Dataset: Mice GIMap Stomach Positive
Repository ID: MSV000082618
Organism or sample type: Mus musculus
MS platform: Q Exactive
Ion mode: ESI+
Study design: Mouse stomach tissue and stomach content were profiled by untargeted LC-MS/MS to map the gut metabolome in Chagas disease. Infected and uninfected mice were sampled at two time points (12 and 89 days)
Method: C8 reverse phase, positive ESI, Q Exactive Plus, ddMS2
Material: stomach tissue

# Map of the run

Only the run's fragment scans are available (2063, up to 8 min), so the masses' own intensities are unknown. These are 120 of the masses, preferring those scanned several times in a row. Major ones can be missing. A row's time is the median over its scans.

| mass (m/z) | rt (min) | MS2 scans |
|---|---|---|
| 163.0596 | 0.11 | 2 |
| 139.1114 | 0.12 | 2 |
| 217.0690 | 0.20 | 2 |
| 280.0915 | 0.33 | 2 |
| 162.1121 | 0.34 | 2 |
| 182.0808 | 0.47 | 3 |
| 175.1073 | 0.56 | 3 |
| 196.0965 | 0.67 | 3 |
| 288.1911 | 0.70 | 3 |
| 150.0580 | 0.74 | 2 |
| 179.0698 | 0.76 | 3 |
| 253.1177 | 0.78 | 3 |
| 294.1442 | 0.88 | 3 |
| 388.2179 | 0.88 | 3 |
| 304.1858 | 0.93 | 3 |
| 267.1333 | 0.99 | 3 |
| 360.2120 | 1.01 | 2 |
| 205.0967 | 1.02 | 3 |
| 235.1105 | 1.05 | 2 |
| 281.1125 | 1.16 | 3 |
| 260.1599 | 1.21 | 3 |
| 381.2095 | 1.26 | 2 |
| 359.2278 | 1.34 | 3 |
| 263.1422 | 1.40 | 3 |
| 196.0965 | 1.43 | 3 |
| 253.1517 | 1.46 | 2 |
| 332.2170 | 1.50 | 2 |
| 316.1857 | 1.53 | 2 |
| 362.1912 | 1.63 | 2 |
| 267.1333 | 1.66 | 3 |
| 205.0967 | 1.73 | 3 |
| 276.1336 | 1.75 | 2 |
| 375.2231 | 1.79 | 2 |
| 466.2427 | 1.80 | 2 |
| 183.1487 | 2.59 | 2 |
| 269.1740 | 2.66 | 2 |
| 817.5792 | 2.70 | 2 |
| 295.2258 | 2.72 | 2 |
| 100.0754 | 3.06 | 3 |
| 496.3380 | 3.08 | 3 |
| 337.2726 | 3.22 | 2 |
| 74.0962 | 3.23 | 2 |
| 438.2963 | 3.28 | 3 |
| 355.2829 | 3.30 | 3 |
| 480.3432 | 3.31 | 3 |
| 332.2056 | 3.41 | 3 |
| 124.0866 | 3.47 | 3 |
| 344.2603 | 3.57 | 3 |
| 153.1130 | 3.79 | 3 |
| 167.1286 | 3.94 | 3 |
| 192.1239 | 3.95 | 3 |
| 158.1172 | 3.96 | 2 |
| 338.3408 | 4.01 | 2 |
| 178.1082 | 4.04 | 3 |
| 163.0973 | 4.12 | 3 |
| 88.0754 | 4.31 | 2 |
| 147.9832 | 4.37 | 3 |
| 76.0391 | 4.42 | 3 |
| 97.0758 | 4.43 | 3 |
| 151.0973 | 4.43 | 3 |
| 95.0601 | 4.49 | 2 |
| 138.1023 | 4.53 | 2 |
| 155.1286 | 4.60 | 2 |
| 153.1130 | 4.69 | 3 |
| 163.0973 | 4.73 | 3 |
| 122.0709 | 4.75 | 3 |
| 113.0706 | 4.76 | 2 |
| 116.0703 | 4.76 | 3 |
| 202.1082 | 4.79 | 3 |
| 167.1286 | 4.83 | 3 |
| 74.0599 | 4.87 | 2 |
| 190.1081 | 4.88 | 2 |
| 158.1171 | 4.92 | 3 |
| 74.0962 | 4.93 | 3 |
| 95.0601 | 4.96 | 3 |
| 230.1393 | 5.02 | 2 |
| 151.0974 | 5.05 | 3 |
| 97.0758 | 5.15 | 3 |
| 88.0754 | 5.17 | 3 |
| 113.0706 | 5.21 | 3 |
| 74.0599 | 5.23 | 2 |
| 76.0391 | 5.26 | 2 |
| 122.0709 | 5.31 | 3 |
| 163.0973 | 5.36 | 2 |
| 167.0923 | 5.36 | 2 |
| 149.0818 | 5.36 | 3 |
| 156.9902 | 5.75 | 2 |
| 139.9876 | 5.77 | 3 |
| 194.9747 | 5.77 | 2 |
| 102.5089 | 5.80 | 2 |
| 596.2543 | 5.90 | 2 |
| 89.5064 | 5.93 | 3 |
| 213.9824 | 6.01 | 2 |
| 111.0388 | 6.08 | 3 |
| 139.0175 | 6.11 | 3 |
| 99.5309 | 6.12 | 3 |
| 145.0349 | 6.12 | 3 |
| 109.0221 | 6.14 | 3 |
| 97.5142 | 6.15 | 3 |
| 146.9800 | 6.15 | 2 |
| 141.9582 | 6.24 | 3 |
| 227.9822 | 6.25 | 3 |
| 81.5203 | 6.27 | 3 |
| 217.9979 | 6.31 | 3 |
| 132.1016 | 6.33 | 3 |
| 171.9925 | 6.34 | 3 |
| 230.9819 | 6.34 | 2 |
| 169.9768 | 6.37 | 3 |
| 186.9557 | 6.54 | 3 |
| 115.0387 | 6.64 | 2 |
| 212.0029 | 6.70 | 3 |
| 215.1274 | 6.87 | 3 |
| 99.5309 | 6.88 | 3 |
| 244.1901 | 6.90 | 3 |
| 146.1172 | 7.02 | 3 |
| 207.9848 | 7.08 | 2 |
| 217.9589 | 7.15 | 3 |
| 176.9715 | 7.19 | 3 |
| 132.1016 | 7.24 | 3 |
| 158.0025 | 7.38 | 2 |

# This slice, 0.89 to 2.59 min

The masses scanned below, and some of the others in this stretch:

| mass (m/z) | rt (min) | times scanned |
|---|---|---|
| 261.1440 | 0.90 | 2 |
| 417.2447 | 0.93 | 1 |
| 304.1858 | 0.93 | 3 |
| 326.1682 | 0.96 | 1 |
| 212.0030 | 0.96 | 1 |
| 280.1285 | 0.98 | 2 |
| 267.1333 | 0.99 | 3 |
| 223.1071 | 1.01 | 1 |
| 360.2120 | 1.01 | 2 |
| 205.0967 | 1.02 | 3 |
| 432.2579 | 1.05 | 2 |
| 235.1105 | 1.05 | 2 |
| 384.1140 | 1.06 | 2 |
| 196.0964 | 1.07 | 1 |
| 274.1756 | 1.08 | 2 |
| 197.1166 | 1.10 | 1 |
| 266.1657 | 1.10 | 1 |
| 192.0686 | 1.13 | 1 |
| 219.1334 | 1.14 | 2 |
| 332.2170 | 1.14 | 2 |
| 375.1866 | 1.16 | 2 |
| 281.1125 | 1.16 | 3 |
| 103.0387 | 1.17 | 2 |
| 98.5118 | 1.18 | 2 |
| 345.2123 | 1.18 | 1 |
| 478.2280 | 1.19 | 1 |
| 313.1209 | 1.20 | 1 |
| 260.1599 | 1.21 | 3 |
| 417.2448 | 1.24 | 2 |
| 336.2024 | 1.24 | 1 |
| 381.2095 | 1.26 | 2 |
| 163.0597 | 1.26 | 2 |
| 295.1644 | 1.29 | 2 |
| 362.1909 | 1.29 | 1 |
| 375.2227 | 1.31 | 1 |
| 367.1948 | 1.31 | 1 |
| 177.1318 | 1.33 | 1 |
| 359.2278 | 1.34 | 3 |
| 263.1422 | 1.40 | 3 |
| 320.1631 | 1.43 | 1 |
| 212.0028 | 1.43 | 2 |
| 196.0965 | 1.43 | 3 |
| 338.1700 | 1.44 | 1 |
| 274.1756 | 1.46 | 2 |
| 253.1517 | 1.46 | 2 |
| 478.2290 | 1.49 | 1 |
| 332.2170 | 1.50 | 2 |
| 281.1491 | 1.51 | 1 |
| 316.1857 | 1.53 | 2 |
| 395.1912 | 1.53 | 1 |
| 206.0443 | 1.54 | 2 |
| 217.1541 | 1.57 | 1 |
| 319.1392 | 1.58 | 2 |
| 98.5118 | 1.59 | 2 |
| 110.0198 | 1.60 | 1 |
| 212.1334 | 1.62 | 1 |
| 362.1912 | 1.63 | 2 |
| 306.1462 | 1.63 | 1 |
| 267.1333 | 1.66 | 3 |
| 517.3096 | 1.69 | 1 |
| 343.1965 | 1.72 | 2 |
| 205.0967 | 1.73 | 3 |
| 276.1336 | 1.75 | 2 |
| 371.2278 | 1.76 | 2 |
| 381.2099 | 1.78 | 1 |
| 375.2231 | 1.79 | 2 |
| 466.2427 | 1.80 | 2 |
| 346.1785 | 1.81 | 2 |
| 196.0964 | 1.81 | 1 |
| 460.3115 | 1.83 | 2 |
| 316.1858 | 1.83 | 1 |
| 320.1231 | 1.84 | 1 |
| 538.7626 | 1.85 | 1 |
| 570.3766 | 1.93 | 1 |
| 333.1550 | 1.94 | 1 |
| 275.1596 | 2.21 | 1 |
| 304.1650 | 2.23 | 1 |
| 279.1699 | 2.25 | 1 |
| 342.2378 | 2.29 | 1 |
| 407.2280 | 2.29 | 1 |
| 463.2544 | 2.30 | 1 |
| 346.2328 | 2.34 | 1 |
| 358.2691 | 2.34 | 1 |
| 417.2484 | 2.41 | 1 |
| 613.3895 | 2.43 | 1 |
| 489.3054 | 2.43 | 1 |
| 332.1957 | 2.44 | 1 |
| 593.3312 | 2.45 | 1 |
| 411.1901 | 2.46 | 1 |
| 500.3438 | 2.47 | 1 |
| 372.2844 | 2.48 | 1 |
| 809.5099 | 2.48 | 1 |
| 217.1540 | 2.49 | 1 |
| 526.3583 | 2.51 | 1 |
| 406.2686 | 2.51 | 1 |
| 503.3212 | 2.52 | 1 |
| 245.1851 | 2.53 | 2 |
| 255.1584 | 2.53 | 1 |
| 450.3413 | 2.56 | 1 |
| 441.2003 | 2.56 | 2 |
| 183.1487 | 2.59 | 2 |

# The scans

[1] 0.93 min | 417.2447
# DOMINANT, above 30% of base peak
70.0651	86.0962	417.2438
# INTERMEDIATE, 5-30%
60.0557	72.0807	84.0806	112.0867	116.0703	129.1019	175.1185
C17H33N6O6+; most likely C17H32N6O6 as [M+H]+. No structure assigned. (p = 0.98). Likely class: Polypeptides.
Peaks:
70.0651 = C4H8N+
72.0807 = C4H10N+
84.0806 = C5H10N+
86.0962 = C5H12N+
112.0867 = C5H10N3+
116.0703 = C5H10NO2+
129.1019 = C6H13N2O+
175.1185 = C6H15N4O2+
417.2438 = C17H33N6O6+ (precursor)

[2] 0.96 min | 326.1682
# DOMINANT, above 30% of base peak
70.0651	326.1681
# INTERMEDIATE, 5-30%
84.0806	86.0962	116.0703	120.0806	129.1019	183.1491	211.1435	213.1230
C13H25N3NaO5+; most likely C13H25N3O5 as [M+Na]+. No structure assigned. (p = 0.72).
Peaks:
70.0651 = C4H8N+
84.0806 = C5H10N+
86.0962 = C5H12N+
116.0703 = C5H10NO2+
120.0806 = C8H10N+
129.1019 = C6H13N2O+
183.1491 = C10H19N2O+
211.1435 = C11H19N2O2+
213.1230 = C10H17N2O3+
326.1681 = C13H25N3NaO5+ (precursor)

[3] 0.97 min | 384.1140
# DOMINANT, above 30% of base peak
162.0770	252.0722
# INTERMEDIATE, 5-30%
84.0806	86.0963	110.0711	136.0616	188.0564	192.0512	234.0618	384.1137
[M+H]+ of S-N6-succinyladenosine (C14H17N5O8); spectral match. C(CC(=O)O)(Nc1ncnc2c1ncn2C1OC(CO)C(O)C1O)C(=O)O. (Purine nucleosides).
Peaks:
136.0616 = C5H6N5+ protonated adenine
162.0770 = C7H8N5+
188.0564 = C8H6N5O+
192.0512 = C7H6N5O2+
234.0618 = C9H8N5O3+
252.0722 = C9H10N5O4+ (*n1cnc2c(NC(CC(=O)O)C(=O)O)ncnc21)
384.1137 = C14H18N5O8+ (precursor)

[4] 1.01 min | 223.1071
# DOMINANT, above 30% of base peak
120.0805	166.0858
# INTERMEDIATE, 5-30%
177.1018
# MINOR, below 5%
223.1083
[M+H]+ of C11H14N2O3: Glycyl-phenylalanine, NCC(=O)NC(Cc1ccccc1)C(=O)O, or an isomer much like it. (p = 0.93). Likely class: Carboxylic acids and derivatives.
Peaks:
120.0805 = C8H10N+
166.0858 = C9H12NO2+
177.1018 = C10H13N2O+
223.1083 = C11H15N2O3+ (precursor)

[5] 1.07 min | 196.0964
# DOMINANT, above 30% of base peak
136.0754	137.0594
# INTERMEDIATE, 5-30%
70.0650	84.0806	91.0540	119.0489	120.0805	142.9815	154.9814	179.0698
Tentative: Tyrosine methyl ester (C10H13NO3, [M+H]+), O=C(OC)C(N)Cc1ccc(O)cc1, or a close isomer.
Peaks:
91.0540 = C7H7+
119.0489 = C8H7O+
136.0754 = C8H10NO+
137.0594 = C8H9O2+
179.0698 = C10H11O3+

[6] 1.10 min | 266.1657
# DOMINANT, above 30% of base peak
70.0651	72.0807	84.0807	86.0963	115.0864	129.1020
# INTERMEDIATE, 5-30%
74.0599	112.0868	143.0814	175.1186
Low-mass fragments fit 129.1020 C6H13N2O+, 115.0864 C5H11N2O+, 86.0963 C5H12N+, 84.0807 C5H10N+, 72.0807 C4H10N+, 70.0651 C4H8N+.

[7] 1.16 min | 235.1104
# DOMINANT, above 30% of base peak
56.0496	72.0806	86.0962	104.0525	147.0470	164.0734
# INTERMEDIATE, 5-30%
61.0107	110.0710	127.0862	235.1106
Composition C9H19N2O3S+; not identified further. (p = 0.99). Likely class: Carboxylic acids and derivatives.
Peaks:
56.0496 = C3H6N+
61.0107 = C2H5S+
72.0806 = C4H10N+
86.0962 = C5H12N+
104.0525 = C4H10NS+
127.0862 = C6H11N2O+
147.0470 = C6H11O2S+
164.0734 = C6H14NO2S+
235.1106 = C9H19N2O3S+ (precursor)

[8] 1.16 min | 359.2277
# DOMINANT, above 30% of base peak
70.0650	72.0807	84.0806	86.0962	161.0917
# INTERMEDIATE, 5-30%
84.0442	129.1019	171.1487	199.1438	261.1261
C16H31N4O5+; most likely C16H30N4O5 as [M+H]+. No structure assigned. (p = 0.91). Likely class: Polypeptides.
Peaks:
70.0650 = C4H8N+
72.0807 = C4H10N+
84.0442 = C4H6NO+
84.0806 = C5H10N+
86.0962 = C5H12N+
129.1019 = C6H13N2O+
161.0917 = C6H13N2O3+
171.1487 = C9H19N2O+
199.1438 = C10H19N2O2+

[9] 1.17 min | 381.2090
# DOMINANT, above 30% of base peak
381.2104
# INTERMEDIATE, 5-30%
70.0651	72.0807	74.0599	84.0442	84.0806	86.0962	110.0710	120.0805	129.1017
Best ion formula, uncertain: C16H30N4NaO5+. This ion alone may not settle the call. (p = 0.58).
Peaks:
70.0651 = C4H8N+
72.0807 = C4H10N+
74.0599 = C3H8NO+
84.0442 = C4H6NO+
84.0806 = C5H10N+
86.0962 = C5H12N+
110.0710 = C5H8N3+
120.0805 = C8H10N+
129.1017 = C6H13N2O+
381.2104 = C16H30N4NaO5+ (precursor)

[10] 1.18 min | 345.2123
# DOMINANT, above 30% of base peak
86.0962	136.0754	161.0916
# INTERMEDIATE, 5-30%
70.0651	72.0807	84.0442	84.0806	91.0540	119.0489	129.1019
C15H29N4O5+; most likely C15H28N4O5 as [M+H]+. No structure assigned. (p = 0.99).
Peaks:
70.0651 = C4H8N+
72.0807 = C4H10N+
84.0442 = C4H6NO+
84.0806 = C5H10N+
86.0962 = C5H12N+
91.0540 = C7H7+
119.0489 = C8H7O+
129.1019 = C6H13N2O+
136.0754 = C8H10NO+
161.0916 = C6H13N2O3+

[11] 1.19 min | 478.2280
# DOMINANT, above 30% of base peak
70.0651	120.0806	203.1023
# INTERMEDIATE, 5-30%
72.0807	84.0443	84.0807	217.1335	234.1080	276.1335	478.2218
C22H32N5O7+; most likely C22H31N5O7 as [M+H]+. No structure assigned. (p = 0.93). Likely class: Polypeptides.
Chance of each structure for C22H31N5O7 [M+H]+:
NC(=O)CCC(NC(=O)C(N)Cc1ccccc1)C(=O)N1CCCC1C(=O)NC(CO)C(=O)O (in silico), p=0.21
not listed, p=0.79
Peaks:
70.0651 = C4H8N+
72.0807 = C4H10N+
84.0443 = C4H6NO+
84.0807 = C5H10N+
120.0806 = C8H10N+
203.1023 = C8H15N2O4+
217.1335 = C13H17N2O+
234.1080 = C8H16N3O5+
276.1335 = C14H18N3O3+

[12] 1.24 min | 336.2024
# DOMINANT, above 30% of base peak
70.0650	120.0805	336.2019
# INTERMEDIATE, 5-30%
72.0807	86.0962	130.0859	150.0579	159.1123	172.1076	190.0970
C16H26N5O3+; most likely C16H25N5O3 as [M+H]+. No structure assigned. (p = 0.96). Likely class: Carboxylic acids and derivatives.
Chance of each structure for C16H25N5O3 [M+H]+:
COC(=O)C(CCCNC(=N)N)NC(=O)C(N)Cc1ccccc1 (in silico), p=0.12
N=C(N)NCCCCC(NC(=O)C(N)Cc1ccccc1)C(=O)O (in silico), p=0.06
not listed, p=0.82
Peaks:
70.0650 = C4H8N+
72.0807 = C4H10N+
86.0962 = C5H12N+
120.0805 = C8H10N+
130.0859 = C6H12NO2+
159.1123 = C7H15N2O2+
172.1076 = C7H14N3O2+
190.0970 = C10H12N3O+
336.2019 = C16H26N5O3+ (precursor)

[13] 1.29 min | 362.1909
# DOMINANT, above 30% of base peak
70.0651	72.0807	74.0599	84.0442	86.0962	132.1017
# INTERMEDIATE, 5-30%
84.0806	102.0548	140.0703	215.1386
C15H28N3O7+; most likely C15H27N3O7 as [M+H]+. No structure assigned. (p = 0.86).
Peaks:
70.0651 = C4H8N+
72.0807 = C4H10N+
74.0599 = C3H8NO+
84.0442 = C4H6NO+
84.0806 = C5H10N+
86.0962 = C5H12N+
102.0548 = C4H8NO2+
132.1017 = C6H14NO2+
140.0703 = C7H10NO2+
215.1386 = C10H19N2O3+

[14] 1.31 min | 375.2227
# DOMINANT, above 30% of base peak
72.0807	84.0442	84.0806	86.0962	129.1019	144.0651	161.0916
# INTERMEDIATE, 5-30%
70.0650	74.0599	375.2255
Best ion formula, uncertain: C16H31N4O6+. (p = 0.68).
Peaks:
70.0650 = C4H8N+
72.0807 = C4H10N+
74.0599 = C3H8NO+
84.0442 = C4H6NO+
84.0806 = C5H10N+
86.0962 = C5H12N+
129.1019 = C6H13N2O+
144.0651 = C6H10NO3+
161.0916 = C6H13N2O3+
375.2255 = C16H31N4O6+ (precursor)

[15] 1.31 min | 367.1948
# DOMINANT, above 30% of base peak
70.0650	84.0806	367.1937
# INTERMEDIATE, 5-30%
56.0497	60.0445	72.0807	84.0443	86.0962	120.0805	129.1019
C15H28N4NaO5+; most likely C15H28N4O5 as [M+Na]+. No structure assigned. This ion alone may not settle the call. (p = 0.77).
Peaks:
56.0497 = C3H6N+
60.0445 = C2H6NO+
70.0650 = C4H8N+
72.0807 = C4H10N+
84.0443 = C4H6NO+
84.0806 = C5H10N+
86.0962 = C5H12N+
120.0805 = C8H10N+
129.1019 = C6H13N2O+
367.1937 = C15H28N4NaO5+ (precursor)

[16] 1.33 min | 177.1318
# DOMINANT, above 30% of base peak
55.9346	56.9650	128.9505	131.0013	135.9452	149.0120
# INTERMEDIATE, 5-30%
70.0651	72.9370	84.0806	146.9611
Unknown.

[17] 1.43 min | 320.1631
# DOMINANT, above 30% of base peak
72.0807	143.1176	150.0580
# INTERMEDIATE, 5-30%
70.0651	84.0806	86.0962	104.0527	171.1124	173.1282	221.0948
C13H26N3O4S+; most likely C13H25N3O4S as [M+H]+. No structure assigned. (p = 0.96).
Chance of each structure for C13H25N3O4S [M+H]+:
Val-Ala-Met, CSCCC(NC(=O)C(C)NC(=O)C(N)C(C)C)C(=O)O, p=0.28
not listed, p=0.72
Peaks:
70.0651 = C4H8N+
72.0807 = C4H10N+
84.0806 = C5H10N+
86.0962 = C5H12N+
104.0527 = C4H10NS+
143.1176 = C7H15N2O+
150.0580 = C5H12NO2S+
171.1124 = C8H15N2O2+
173.1282 = C8H17N2O2+
221.0948 = C8H17N2O3S+

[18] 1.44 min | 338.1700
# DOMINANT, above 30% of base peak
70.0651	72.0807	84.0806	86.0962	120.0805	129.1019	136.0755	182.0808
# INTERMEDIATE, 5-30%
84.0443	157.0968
[M+H]+ of C16H23N3O5; a weak lead is Val-Gly-Tyr, CC(C)C(N)C(=O)NCC(=O)NC(Cc1ccc(O)cc1)C(=O)O or something close to it. (p = 0.52).
Chance of each structure for C16H23N3O5 [M+H]+:
Val-Gly-Tyr, CC(C)C(N)C(=O)NCC(=O)NC(Cc1ccc(O)cc1)C(=O)O, p=0.34
Gly-Val-Tyr, CC(C)C(NC(=O)CN)C(=O)NC(Cc1ccc(O)cc1)C(=O)O, p=0.08
not listed, p=0.58
Peaks:
70.0651 = C4H8N+
72.0807 = C4H10N+
84.0443 = C4H6NO+
84.0806 = C5H10N+
86.0962 = C5H12N+
120.0805 = C8H10N+
129.1019 = C6H13N2O+
136.0755 = C8H10NO+
157.0968 = C7H13N2O2+
182.0808 = C9H12NO3+

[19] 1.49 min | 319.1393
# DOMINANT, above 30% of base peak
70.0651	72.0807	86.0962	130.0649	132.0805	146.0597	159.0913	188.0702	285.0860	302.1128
[M+H]+ of C15H18N4O4; probably Asn-Trp, NC(=O)CC(N)C(=O)NC(Cc1c[nH]c2ccccc12)C(=O)O or a near isomer. (p = 0.73).
Peaks:
70.0651 = C4H8N+
72.0807 = C4H10N+
86.0962 = C5H12N+
130.0649 = C9H8N+
132.0805 = C9H10N+
146.0597 = C9H8NO+
159.0913 = C10H11N2+
188.0702 = C11H10NO2+
302.1128 = C15H16N3O4+

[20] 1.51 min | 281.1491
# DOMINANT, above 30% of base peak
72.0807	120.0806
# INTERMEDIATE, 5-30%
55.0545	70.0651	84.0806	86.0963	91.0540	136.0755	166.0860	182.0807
[M+H]+ of C14H20N2O4; a weak lead is Val-Tyr, CC(C)C(N)C(=O)NC(Cc1ccc(O)cc1)C(=O)O or something close to it. (p = 0.53). Likely class: Carboxylic acids and derivatives.
Peaks:
55.0545 = C4H7+
70.0651 = C4H8N+
72.0807 = C4H10N+
84.0806 = C5H10N+
86.0963 = C5H12N+
91.0540 = C7H7+
120.0806 = C8H10N+
136.0755 = C8H10NO+
166.0860 = C9H12NO2+
182.0807 = C9H12NO3+

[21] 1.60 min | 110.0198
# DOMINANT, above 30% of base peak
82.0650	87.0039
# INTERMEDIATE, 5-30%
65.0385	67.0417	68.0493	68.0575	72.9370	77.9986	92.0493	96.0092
Low-mass fragments fit 65.0385 C5H5+.

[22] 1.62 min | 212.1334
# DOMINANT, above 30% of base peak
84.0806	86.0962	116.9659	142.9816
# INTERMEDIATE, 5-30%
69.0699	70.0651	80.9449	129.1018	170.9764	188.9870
Not annotated.

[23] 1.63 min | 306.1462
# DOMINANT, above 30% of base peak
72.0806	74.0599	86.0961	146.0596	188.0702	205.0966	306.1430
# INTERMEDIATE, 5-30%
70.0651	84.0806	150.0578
Low-mass fragments fit 86.0961 C5H12N+, 84.0806 C5H10N+, 74.0599 C3H8NO+, 72.0806 C4H10N+, 70.0651 C4H8N+. Tentative formulas, best first: C13H25NO5P+, score 0.28.

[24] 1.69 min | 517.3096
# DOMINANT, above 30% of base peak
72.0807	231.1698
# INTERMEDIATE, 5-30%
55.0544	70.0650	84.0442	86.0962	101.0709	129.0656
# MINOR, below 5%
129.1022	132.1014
Low-mass fragments fit 129.0656 C5H9N2O2+, 101.0709 C4H9N2O+, 86.0962 C5H12N+, 84.0442 C4H6NO+, 72.0807 C4H10N+, 70.0650 C4H8N+, 55.0544 C4H7+.

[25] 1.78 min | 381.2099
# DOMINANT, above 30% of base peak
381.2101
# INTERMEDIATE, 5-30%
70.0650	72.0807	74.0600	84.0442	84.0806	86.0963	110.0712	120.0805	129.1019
C16H30N4NaO5+; most likely C16H30N4O5 as [M+Na]+. No structure assigned. (p = 0.90). Likely class: Polypeptides. This ion alone may not settle the call.
Peaks:
70.0650 = C4H8N+
72.0807 = C4H10N+
74.0600 = C3H8NO+
84.0442 = C4H6NO+
84.0806 = C5H10N+
86.0963 = C5H12N+
110.0712 = C5H8N3+
120.0805 = C8H10N+
129.1019 = C6H13N2O+
381.2101 = C16H30N4NaO5+ (precursor)

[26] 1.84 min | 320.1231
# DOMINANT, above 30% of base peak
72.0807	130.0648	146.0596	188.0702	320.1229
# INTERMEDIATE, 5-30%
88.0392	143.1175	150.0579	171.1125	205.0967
[M+H]+ of C15H17N3O5; a weak lead is aspartyltryptophan, NC(CC(=O)O)C(=O)NC(Cc1c[nH]c2ccccc12)C(=O)O or something close to it. (p = 0.69). Likely class: Carboxylic acids and derivatives.
Peaks:
72.0807 = C4H10N+
88.0392 = C3H6NO2+
130.0648 = C9H8N+
146.0596 = C9H8NO+
188.0702 = C11H10NO2+
205.0967 = C11H13N2O2+
320.1229 = C15H18N3O5+ (precursor)

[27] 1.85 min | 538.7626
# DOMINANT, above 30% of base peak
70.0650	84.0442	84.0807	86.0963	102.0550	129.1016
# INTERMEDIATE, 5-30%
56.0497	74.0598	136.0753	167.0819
Low-mass fragments fit 136.0753 C8H10NO+, 129.1016 C6H13N2O+, 102.0550 C4H8NO2+, 86.0963 C5H12N+, 84.0807 C5H10N+, 84.0442 C4H6NO+, 74.0598 C3H8NO+, 70.0650 C4H8N+, 56.0497 C3H6N+.

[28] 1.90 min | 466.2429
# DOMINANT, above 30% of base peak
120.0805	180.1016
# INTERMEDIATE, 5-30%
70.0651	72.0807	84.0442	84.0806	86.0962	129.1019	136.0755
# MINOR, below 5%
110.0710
Low-mass fragments fit 136.0755 C8H10NO+, 129.1019 C6H13N2O+, 120.0805 C8H10N+, 86.0962 C5H12N+, 84.0806 C5H10N+, 84.0442 C4H6NO+, 72.0807 C4H10N+, 70.0651 C4H8N+. Tentative formulas, best first: C25H32N5O4+, score 0.08.

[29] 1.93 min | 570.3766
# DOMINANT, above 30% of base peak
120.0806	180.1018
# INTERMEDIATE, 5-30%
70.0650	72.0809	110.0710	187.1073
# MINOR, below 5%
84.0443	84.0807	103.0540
Best ion formula, uncertain: C34H52NO6+. (p = 0.71).
Peaks:
70.0650 = C4H8N+
72.0809 = C4H10N+
84.0443 = C4H6NO+
120.0806 = C8H10N+
180.1018 = C10H14NO2+

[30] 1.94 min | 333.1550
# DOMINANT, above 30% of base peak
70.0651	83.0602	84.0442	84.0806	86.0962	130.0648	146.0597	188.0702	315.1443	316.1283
[M+H]+ of C16H20N4O4; a weak lead is Glutaminyl-tryptophan, NC(=O)CCC(N)C(=O)NC(Cc1c[nH]c2ccccc12)C(=O)O or something close to it. (p = 0.68).
Peaks:
70.0651 = C4H8N+
83.0602 = C4H7N2+
84.0442 = C4H6NO+
84.0806 = C5H10N+
86.0962 = C5H12N+
130.0648 = C9H8N+
146.0597 = C9H8NO+
188.0702 = C11H10NO2+
315.1443 = C16H19N4O3+
316.1283 = C16H18N3O4+

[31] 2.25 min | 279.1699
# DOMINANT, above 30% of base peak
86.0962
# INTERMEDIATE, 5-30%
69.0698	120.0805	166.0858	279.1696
[M+H]+ of C15H22N2O3; probably H-Ile-Phe, CCC(C)C(N)C(=O)NC(Cc1ccccc1)C(=O)O or a near isomer. (p = 0.74). Likely class: Carboxylic acids and derivatives.
Chance of each structure for C15H22N2O3 [M+H]+:
H-Ile-Phe, CCC(C)C(N)C(=O)NC(Cc1ccccc1)C(=O)O, p=0.35
H-Leu-Phe-OH, CC(C)CC(N)C(=O)NC(Cc1ccccc1)C(=O)O, p=0.22
not listed, p=0.43
Peaks:
69.0698 = C5H9+
86.0962 = C5H12N+
120.0805 = C8H10N+
166.0858 = C9H12NO2+
279.1696 = C15H23N2O3+ (precursor)

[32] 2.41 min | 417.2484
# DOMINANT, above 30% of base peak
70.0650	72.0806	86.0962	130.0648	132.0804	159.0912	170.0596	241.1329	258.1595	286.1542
[M+H]+ of C22H32N4O4; a weak lead is CCC(C)C(NC(=O)C(NC(=O)C(N)Cc1c[nH]c2ccccc12)C(C)C)C(=O)O or something close to it. (p = 0.52).
Chance of each structure for C22H32N4O4 [M+H]+:
CCC(C)C(NC(=O)C(NC(=O)C(N)Cc1c[nH]c2ccccc12)C(C)C)C(=O)O, p=0.37
CC(C)CC(NC(=O)C(NC(=O)C(N)Cc1c[nH]c2ccccc12)C(C)C)C(=O)O, p=0.17
not listed, p=0.46
Peaks:
70.0650 = C4H8N+
72.0806 = C4H10N+
86.0962 = C5H12N+
130.0648 = C9H8N+
132.0804 = C9H10N+
159.0912 = C10H11N2+
170.0596 = C11H8NO+
241.1329 = C15H17N2O+
258.1595 = C15H20N3O+
286.1542 = C16H20N3O2+

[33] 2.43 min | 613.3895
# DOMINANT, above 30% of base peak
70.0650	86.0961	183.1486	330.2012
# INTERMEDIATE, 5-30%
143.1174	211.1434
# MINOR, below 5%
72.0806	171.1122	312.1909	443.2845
[M+H]+ of C29H52N6O8; a weak lead is CCC(C)C(NC(=O)C(NC(=O)C1CCCN1C(=O)C(NC(=O)CNC(=O)C(N)C(C)O)C(C)CC)C(C)CC)C(=O)O or something close to it. (p = 0.51). Likely class: Polypeptides.
Peaks:
70.0650 = C4H8N+
72.0806 = C4H10N+
86.0961 = C5H12N+
143.1174 = C7H15N2O+
171.1122 = C8H15N2O2+
183.1486 = C10H19N2O+
211.1434 = C11H19N2O2+
312.1909 = C15H26N3O4+
330.2012 = C15H28N3O5+
443.2845 = C21H39N4O6+

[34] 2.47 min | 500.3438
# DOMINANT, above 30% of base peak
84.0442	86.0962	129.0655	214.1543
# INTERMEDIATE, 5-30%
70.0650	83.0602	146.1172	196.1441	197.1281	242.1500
Best ion formula, uncertain: C24H46N5O6+. (p = 0.56).
Peaks:
70.0650 = C4H8N+
83.0602 = C4H7N2+
84.0442 = C4H6NO+
86.0962 = C5H12N+
129.0655 = C5H9N2O2+
146.1172 = C7H16NO2+
196.1441 = C10H18N3O+
197.1281 = C10H17N2O2+
214.1543 = C10H20N3O2+
242.1500 = C11H20N3O3+

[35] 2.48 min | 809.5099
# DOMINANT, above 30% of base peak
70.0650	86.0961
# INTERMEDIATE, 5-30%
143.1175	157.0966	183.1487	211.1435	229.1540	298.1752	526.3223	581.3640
[M+H]+ of C39H68N8O10; a weak lead is CCC(C)C(NC(=O)C(N)CO)C(=O)NC(C(=O)N1CCCC1C(=O)NCC(=O)NC(CC(C)C)C(=O)N1CCCC1C(=O)NC(CC(C)C)C(=O)O)C(C)CC or something close to it. (p = 0.51).
Peaks:
70.0650 = C4H8N+
86.0961 = C5H12N+
143.1175 = C7H15N2O+
157.0966 = C7H13N2O2+
183.1487 = C10H19N2O+
211.1435 = C11H19N2O2+
229.1540 = C11H21N2O3+
298.1752 = C14H24N3O4+
526.3223 = C25H44N5O7+
581.3640 = C28H49N6O7+

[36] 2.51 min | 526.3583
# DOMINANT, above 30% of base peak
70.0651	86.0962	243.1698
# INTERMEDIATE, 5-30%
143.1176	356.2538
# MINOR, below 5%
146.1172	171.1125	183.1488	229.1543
Low-mass fragments fit 143.1176 C7H15N2O+, 86.0962 C5H12N+, 70.0651 C4H8N+. Tentative formulas, best first: C26H48N5O6+, score 0.27.

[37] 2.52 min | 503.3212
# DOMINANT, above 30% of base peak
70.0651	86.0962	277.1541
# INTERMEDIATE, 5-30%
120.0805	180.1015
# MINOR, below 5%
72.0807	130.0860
Low-mass fragments fit 120.0805 C8H10N+, 86.0962 C5H12N+, 70.0651 C4H8N+. Tentative formulas, best first: C27H43N4O5+, score 0.33.

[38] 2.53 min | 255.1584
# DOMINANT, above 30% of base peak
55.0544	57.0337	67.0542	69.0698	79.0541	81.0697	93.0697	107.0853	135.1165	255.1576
C14H23O4+; most likely C14H22O4 as [M+H]+. No structure assigned. (p = 0.70).
Peaks:
55.0544 = C4H7+
57.0337 = C3H5O+
67.0542 = C5H7+
69.0698 = C5H9+
79.0541 = C6H7+
81.0697 = C6H9+
93.0697 = C7H9+
107.0853 = C8H11+
135.1165 = C10H15+
255.1576 = C14H23O4+ (precursor)

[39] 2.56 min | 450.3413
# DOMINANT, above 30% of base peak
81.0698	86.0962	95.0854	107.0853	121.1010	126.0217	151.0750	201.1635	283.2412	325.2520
Low-mass fragments fit 121.1010 C9H13+, 107.0853 C8H11+, 95.0854 C7H11+, 86.0962 C5H12N+, 81.0698 C6H9+.

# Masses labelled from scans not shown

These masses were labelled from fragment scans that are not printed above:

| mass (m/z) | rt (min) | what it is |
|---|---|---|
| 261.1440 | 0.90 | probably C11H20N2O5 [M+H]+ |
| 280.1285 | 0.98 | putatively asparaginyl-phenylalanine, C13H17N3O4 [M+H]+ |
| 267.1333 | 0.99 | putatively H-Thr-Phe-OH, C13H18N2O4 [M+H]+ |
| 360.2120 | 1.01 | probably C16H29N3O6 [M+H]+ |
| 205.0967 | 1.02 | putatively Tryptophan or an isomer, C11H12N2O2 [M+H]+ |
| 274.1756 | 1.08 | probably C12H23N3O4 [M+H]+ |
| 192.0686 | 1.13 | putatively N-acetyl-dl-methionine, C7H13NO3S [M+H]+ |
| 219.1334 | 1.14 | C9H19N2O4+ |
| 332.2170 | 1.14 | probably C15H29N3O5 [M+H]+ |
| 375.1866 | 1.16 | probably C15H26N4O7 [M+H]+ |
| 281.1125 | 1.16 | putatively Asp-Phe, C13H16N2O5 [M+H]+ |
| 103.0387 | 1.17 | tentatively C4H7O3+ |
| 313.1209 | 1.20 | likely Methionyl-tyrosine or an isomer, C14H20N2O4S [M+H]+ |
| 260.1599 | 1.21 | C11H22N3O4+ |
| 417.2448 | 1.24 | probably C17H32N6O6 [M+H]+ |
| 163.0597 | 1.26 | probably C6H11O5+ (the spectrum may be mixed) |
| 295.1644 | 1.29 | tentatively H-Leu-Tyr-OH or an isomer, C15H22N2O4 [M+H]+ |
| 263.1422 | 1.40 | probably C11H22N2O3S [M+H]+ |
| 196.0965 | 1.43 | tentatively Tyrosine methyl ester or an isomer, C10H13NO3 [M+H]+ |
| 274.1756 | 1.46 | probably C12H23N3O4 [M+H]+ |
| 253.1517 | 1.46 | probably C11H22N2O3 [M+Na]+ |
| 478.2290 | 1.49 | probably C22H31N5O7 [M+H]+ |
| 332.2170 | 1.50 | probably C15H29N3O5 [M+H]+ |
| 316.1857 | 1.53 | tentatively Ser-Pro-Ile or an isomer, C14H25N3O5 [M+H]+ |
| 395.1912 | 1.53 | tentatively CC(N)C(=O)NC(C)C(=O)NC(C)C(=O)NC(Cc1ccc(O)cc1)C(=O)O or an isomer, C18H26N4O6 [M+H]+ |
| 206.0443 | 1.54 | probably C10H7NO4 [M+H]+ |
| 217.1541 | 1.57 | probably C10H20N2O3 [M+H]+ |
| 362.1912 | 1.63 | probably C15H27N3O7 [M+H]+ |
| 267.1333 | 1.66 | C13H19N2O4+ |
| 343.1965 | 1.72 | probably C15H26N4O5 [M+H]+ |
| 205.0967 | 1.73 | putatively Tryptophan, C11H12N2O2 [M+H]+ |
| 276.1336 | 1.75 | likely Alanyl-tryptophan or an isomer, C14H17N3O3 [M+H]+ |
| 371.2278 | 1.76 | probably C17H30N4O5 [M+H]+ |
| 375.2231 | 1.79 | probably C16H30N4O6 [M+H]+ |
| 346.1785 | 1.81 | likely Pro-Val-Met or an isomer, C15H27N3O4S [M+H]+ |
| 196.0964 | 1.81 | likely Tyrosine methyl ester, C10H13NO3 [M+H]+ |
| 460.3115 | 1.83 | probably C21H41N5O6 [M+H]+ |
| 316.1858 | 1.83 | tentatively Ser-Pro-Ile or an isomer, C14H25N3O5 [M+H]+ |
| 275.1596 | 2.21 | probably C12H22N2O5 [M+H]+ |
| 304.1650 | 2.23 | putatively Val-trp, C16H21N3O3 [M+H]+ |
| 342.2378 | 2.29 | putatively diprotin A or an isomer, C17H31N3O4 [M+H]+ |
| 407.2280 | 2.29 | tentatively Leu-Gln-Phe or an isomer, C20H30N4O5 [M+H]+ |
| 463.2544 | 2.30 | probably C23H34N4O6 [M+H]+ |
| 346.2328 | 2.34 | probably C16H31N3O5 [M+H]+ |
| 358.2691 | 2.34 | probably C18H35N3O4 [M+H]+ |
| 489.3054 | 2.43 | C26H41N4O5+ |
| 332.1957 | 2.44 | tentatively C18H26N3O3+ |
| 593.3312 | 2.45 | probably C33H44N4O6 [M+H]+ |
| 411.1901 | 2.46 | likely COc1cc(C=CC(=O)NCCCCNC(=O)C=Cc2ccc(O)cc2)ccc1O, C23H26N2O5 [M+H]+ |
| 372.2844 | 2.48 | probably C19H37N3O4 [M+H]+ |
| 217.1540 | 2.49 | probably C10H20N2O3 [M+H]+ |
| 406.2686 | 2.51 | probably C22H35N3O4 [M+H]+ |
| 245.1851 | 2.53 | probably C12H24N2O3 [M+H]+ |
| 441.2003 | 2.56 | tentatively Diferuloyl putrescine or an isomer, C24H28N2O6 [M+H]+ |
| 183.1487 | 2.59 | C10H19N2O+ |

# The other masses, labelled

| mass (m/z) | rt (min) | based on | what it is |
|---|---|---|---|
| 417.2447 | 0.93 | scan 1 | probably C17H32N6O6 [M+H]+ |
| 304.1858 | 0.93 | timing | probably [M+H]+ of the molecule that gives 326.1682 (C13H25N3O5) |
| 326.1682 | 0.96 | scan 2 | probably C13H25N3O5 [M+Na]+ |
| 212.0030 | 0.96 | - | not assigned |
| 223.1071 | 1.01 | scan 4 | Glycyl-phenylalanine or an isomer, C11H14N2O3 [M+H]+ |
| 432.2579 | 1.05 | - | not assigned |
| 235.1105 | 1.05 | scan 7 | C9H19N2O3S+ |
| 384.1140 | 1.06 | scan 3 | putatively S-N6-succinyladenosine, C14H17N5O8 [M+H]+ |
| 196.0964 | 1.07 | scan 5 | tentatively Tyrosine methyl ester or an isomer, C10H13NO3 [M+H]+ |
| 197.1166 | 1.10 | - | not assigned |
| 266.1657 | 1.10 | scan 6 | not assigned |
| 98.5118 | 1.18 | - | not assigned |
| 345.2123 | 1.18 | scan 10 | probably C15H28N4O5 [M+H]+ |
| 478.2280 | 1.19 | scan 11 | probably C22H31N5O7 [M+H]+ |
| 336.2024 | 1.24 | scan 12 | probably C16H25N5O3 [M+H]+ |
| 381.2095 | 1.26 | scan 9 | tentatively C16H30N4NaO5+ |
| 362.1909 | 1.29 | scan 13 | probably C15H27N3O7 [M+H]+ |
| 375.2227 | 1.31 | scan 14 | tentatively C16H31N4O6+ |
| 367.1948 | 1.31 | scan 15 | probably C15H28N4O5 [M+Na]+ |
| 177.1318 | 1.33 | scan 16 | not assigned |
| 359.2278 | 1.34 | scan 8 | probably C16H30N4O5 [M+H]+ |
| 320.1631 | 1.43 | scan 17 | probably C13H25N3O4S [M+H]+ |
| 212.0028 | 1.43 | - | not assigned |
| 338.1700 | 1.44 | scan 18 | tentatively Val-Gly-Tyr or an isomer, C16H23N3O5 [M+H]+ |
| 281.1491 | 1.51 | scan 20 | tentatively Val-Tyr or an isomer, C14H20N2O4 [M+H]+ |
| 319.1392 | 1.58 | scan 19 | likely Asn-Trp or an isomer, C15H18N4O4 [M+H]+ |
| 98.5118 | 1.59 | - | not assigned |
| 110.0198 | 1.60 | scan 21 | not assigned |
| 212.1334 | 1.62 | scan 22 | not assigned |
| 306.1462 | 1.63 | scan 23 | not assigned |
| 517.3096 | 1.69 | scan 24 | not assigned |
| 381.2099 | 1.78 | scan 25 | probably C16H30N4O5 [M+Na]+ |
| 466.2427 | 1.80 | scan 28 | not assigned |
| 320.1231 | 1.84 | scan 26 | tentatively aspartyltryptophan or an isomer, C15H17N3O5 [M+H]+ |
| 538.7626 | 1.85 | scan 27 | not assigned |
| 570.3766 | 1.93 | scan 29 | tentatively C34H52NO6+ |
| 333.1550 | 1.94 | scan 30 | tentatively Glutaminyl-tryptophan or an isomer, C16H20N4O4 [M+H]+ |
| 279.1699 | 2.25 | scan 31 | likely H-Ile-Phe or an isomer, C15H22N2O3 [M+H]+ |
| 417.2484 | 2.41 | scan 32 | tentatively CCC(C)C(NC(=O)C(NC(=O)C(N)Cc1c[nH]c2ccccc12)C(C)C)C(=O)O or an isomer, C22H32N4O4 [M+H]+ |
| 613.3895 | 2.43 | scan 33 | tentatively CCC(C)C(NC(=O)C(NC(=O)C1CCCN1C(=O)C(NC(=O)CNC(=O)C(N)C(C)O)C(C)CC)C(C)CC)C(=O)O or an isomer, C29H52N6O8 [M+H]+ |
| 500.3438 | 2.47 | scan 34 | tentatively C24H46N5O6+ |
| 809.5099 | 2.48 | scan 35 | tentatively CCC(C)C(NC(=O)C(N)CO)C(=O)NC(C(=O)N1CCCC1C(=O)NCC(=O)NC(CC(C)C)C(=O)N1CCCC1C(=O)NC(CC(C)C)C(=O)O)C(C)CC or an isomer, C39H68N8O10 [M+H]+ |
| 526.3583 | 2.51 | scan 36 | not assigned |
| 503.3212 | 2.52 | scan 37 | not assigned |
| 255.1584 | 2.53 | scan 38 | probably C14H22O4 [M+H]+ |
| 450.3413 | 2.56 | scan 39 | not assigned |

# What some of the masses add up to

- At 0.96 min, 2 masses probably come from one molecule, C13H25N3O5: 326.1682 [M+Na]+ and 304.1858 [M+H]+.